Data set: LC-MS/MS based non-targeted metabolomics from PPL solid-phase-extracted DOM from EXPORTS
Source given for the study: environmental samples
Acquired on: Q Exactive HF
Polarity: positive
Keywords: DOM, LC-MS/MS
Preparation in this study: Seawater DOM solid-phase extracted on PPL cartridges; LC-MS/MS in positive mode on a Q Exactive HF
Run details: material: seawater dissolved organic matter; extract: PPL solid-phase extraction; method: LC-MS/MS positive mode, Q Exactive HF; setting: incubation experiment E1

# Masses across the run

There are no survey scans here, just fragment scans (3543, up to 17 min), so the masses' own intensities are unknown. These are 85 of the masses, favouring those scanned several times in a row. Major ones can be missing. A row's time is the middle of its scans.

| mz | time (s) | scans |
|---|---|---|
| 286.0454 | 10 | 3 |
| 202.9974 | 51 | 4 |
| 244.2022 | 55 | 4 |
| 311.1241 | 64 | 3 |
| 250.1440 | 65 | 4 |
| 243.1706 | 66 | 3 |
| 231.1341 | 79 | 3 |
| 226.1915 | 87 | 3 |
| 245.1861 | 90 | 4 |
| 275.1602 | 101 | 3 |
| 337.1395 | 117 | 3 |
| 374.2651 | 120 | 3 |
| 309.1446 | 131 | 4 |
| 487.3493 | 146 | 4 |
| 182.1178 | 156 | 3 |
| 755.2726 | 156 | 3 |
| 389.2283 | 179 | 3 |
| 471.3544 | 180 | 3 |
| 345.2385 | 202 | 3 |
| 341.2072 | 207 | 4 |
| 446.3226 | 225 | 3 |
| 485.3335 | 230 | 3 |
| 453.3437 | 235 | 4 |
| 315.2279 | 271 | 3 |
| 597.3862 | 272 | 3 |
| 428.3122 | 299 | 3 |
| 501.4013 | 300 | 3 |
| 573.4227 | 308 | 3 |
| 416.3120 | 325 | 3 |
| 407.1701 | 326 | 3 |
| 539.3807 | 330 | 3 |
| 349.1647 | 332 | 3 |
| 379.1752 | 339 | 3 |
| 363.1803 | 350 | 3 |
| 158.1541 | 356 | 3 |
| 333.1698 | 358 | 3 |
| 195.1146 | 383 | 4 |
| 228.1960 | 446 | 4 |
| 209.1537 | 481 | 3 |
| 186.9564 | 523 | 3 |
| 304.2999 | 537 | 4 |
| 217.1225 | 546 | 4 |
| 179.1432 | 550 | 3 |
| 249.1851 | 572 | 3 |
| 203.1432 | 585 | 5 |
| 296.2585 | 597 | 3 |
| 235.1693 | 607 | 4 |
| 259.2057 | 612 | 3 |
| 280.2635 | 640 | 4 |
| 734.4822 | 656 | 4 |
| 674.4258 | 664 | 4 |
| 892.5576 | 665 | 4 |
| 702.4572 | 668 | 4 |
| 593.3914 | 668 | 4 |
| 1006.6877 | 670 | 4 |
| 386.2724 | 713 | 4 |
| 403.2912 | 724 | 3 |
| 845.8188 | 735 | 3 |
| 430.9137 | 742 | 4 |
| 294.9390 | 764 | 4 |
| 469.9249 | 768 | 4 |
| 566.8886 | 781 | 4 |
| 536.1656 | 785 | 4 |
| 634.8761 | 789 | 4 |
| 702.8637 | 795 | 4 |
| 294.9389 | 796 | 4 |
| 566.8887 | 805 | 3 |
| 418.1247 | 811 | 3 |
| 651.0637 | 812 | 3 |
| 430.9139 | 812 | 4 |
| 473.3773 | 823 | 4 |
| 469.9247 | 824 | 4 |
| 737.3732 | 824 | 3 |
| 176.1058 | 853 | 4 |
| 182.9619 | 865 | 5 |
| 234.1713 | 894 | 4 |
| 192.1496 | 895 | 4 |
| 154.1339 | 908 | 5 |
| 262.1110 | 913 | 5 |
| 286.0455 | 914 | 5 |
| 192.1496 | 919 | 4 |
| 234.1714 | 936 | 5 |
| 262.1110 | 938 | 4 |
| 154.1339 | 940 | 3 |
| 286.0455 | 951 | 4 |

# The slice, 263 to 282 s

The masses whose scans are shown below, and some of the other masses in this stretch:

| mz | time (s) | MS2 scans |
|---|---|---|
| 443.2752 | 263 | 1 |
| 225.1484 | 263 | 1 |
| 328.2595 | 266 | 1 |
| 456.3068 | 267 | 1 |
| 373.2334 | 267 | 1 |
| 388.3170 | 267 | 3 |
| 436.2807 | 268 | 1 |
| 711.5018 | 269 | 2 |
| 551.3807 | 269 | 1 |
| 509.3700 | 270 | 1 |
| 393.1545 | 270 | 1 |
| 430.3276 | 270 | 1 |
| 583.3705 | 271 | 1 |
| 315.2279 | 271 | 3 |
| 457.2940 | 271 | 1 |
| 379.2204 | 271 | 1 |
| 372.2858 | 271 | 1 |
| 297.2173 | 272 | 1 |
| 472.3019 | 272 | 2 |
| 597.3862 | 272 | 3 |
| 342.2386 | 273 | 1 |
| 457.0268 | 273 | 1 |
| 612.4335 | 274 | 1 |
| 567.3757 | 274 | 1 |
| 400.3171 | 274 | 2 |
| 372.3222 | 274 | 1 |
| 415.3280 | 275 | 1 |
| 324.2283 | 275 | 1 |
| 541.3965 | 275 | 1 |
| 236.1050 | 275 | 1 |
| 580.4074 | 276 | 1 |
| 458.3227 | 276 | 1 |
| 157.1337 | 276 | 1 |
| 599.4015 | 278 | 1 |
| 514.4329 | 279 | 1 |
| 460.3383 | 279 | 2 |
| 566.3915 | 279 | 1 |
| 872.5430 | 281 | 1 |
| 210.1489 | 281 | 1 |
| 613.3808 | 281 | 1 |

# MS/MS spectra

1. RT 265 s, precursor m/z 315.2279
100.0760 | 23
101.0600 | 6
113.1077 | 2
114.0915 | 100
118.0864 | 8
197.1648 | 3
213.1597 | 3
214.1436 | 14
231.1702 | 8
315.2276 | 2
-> C16H31N2O4+; most likely C16H30N2O4 as [M+H]+. No structure assigned. Class: Fatty Acyls.

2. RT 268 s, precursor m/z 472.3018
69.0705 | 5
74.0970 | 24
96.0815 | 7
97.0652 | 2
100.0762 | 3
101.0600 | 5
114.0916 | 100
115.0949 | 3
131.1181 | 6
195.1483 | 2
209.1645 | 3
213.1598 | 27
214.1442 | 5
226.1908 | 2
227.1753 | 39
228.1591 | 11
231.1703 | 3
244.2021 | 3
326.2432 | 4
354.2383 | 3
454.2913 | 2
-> C23H42N3O7+; most likely C23H41N3O7 as [M+H]+. No structure assigned.

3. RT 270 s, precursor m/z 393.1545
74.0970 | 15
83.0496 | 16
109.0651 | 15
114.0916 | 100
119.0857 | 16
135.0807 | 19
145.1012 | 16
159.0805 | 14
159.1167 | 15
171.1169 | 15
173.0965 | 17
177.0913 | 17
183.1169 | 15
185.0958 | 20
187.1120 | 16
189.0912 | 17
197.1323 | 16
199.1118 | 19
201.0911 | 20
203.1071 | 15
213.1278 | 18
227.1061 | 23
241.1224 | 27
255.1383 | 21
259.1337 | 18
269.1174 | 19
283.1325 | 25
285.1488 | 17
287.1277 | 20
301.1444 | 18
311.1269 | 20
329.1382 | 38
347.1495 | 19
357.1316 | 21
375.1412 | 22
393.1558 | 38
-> Losses from the precursor: CH2O2 to 347.1495. C20H25O8+; most likely C20H24O8 as [M+H]+. No structure assigned.

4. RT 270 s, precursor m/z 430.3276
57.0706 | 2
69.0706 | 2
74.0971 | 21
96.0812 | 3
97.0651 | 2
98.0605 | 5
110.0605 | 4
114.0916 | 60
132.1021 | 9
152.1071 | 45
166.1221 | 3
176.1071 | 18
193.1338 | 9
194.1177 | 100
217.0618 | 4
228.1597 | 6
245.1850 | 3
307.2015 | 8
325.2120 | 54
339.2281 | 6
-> By mass alone: 152.1071 C9H14NO+, 132.1021 C6H14NO2+, 114.0916 C6H12NO+, 74.0971 C4H12N+. No formula scored well. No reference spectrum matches.

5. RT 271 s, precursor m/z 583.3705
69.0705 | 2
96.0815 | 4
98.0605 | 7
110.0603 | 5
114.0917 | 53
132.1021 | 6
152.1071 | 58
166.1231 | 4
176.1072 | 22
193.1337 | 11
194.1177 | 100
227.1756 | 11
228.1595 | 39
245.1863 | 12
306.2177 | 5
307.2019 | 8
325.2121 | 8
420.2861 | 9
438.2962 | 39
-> By mass alone: 152.1071 C9H14NO+, 132.1021 C6H14NO2+, 114.0917 C6H12NO+, 110.0603 C6H8NO+, 98.0605 C5H8NO+. Ranked ion formulas (unconfirmed): C29H51N4O8+ 0.16. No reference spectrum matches.

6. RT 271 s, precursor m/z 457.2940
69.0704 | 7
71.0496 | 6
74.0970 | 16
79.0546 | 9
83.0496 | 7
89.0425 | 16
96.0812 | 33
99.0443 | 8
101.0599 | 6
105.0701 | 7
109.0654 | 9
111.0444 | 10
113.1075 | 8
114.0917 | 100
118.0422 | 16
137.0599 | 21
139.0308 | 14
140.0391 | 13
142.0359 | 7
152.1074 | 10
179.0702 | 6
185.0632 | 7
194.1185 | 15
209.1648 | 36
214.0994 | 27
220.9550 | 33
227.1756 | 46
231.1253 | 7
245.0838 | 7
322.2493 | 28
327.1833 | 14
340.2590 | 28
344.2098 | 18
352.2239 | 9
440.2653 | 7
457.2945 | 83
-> By mass alone: 152.1074 C9H14NO+, 114.0917 C6H12NO+, 111.0444 C6H7O2+, 96.0812 C6H10N+, 74.0970 C4H12N+. No formula scored well. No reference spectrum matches.

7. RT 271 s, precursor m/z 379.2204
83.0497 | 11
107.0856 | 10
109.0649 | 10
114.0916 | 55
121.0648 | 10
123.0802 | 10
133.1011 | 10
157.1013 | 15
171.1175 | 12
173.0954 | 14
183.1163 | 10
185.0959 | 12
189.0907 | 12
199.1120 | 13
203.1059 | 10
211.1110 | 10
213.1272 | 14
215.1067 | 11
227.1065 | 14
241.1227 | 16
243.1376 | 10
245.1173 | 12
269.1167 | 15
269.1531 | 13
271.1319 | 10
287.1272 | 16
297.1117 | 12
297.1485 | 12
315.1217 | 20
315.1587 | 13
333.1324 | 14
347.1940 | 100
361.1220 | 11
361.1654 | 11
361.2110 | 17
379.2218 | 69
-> Losses from the precursor: H2O to 361.2110. By mass alone: 171.1175 C13H15+, 157.1013 C12H13+, 114.0916 C6H12NO+, 109.0649 C7H9O+, 83.0497 C5H7O+. No formula scored well. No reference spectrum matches.

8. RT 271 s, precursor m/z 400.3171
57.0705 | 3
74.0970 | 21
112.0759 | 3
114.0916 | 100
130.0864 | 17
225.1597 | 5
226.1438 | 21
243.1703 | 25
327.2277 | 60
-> Best ion formula, uncertain: C21H42N3O4+.

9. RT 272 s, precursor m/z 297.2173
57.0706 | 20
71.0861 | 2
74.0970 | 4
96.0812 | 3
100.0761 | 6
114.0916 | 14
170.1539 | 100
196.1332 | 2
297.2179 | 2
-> Best ion formula, uncertain: C16H29N2O3+.

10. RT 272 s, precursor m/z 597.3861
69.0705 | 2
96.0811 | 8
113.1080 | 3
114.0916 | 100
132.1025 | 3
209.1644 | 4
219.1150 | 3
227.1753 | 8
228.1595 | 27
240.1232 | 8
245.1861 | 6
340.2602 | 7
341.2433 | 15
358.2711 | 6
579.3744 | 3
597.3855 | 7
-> By mass alone: 114.0916 C6H12NO+, 96.0811 C6H10N+. No formula scored well. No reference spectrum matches.

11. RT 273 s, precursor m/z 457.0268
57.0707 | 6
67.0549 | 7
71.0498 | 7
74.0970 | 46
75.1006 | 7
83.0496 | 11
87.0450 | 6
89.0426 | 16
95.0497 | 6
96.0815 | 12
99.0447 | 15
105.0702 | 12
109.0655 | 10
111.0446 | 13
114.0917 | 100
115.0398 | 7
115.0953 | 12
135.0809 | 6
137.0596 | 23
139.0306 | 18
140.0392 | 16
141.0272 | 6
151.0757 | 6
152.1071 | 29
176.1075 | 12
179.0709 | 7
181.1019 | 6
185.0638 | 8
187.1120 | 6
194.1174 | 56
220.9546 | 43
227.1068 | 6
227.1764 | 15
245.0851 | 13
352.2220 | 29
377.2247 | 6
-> By mass alone: 152.1071 C9H14NO+, 114.0917 C6H12NO+, 111.0446 C6H7O2+, 99.0447 C5H7O2+, 74.0970 C4H12N+. No formula scored well. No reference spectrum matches.

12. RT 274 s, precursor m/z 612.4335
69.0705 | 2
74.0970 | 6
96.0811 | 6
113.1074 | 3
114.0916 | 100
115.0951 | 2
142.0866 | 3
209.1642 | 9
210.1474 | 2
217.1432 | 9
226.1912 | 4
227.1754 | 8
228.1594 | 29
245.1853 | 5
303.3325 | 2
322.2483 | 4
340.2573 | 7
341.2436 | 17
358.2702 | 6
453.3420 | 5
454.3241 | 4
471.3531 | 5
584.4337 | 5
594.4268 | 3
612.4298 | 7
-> C31H58N5O7+; most likely C31H57N5O7 as [M+H]+. No structure assigned. A better scan would help confirm this.

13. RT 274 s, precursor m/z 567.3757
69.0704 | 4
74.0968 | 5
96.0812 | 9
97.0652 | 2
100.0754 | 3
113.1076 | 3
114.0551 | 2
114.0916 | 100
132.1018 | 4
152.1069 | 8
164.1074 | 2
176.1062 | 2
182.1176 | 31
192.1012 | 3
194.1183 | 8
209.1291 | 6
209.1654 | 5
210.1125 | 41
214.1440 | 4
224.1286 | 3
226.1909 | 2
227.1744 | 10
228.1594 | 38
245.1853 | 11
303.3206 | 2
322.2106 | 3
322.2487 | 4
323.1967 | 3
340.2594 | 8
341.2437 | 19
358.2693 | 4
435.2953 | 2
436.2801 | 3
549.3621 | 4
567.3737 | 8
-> Best ion formula, uncertain: C29H51N4O7+.
Chance of each structure for C29H50N4O7 [M+H]+: CC1CC(=O)N(CCCCCC(=O)NCCCCCC(=O)NCCCCCC(=O)NCCCCCC(=O)O)C1=O (in silico), p=0.14; none of these, p=0.86

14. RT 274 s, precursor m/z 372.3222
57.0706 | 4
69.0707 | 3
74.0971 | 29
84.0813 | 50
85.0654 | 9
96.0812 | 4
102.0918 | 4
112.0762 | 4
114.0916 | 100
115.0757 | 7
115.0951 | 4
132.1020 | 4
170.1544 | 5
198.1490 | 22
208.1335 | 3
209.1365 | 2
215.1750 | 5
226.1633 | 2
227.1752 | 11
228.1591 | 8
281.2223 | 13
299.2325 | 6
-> By mass alone: 115.0757 C6H11O2+, 114.0916 C6H12NO+, 85.0654 C5H9O+, 84.0813 C5H10N+, 74.0971 C4H12N+. Ranked ion formulas (unconfirmed): C20H42N3O3+ 0.50. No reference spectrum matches.

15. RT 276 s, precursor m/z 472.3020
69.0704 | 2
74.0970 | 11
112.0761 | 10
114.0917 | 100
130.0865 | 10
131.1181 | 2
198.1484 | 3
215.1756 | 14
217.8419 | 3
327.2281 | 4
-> C23H42N3O7+; most likely C23H41N3O7 as [M+H]+. No structure assigned. Class: Carboxylic acids and derivatives. A better scan would help confirm this.

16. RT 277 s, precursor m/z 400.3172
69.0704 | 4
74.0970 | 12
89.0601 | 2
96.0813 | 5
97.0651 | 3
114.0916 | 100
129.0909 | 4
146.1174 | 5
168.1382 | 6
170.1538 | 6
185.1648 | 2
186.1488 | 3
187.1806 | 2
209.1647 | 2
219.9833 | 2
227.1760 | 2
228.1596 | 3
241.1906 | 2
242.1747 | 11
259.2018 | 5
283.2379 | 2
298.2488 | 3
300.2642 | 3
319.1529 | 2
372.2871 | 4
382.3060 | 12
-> C21H42N3O4+; most likely C21H41N3O4 as [M+H]+. No structure assigned.

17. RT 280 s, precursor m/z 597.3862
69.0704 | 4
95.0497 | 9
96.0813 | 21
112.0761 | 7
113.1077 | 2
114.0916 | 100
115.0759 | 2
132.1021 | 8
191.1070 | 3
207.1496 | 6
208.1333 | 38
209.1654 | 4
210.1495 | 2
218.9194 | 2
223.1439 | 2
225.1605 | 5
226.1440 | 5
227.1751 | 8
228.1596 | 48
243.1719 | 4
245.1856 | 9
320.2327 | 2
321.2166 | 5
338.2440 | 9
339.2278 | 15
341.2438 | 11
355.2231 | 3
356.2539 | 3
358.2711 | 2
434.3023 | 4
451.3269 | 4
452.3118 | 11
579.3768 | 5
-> By mass alone: 132.1021 C6H14NO2+, 114.0916 C6H12NO+, 112.0761 C6H10NO+, 96.0813 C6H10N+, 95.0497 C6H7O+. No formula scored well. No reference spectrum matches.

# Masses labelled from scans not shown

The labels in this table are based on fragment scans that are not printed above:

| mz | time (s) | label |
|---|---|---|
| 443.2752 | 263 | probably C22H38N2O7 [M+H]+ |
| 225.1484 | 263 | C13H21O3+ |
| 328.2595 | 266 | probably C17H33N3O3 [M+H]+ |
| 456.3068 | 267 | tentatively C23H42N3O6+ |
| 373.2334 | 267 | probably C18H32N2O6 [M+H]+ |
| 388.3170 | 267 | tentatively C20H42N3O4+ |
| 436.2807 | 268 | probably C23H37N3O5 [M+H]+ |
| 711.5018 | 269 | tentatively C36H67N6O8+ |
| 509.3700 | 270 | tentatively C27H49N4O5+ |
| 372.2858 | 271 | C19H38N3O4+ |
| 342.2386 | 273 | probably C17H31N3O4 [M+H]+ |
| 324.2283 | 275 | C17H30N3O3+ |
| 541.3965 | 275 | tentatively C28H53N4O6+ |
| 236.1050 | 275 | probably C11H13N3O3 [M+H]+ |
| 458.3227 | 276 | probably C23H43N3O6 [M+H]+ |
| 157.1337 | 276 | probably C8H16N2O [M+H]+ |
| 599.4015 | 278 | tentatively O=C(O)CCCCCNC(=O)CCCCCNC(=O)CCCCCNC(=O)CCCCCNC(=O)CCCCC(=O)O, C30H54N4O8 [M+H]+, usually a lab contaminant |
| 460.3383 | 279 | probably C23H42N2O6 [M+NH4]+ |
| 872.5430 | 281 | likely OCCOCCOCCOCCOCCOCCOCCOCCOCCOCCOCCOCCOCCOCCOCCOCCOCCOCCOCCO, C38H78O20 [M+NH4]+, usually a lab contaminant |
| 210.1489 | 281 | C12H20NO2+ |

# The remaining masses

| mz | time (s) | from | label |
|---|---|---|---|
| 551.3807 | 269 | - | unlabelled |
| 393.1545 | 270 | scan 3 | probably C20H24O8 [M+H]+ |
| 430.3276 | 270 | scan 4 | unlabelled |
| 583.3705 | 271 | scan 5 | unlabelled |
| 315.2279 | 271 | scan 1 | probably C16H30N2O4 [M+H]+ |
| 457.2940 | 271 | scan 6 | unlabelled |
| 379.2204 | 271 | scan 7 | unlabelled |
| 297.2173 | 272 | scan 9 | tentatively C16H29N2O3+ |
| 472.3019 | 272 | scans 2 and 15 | probably C23H41N3O7 [M+H]+ |
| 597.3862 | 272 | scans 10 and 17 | unlabelled |
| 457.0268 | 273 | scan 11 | unlabelled |
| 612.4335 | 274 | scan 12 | probably C31H57N5O7 [M+H]+ |
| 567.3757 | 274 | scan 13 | tentatively C29H51N4O7+ |
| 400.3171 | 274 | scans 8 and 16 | probably C21H41N3O4 [M+H]+ |
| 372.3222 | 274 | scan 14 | unlabelled |
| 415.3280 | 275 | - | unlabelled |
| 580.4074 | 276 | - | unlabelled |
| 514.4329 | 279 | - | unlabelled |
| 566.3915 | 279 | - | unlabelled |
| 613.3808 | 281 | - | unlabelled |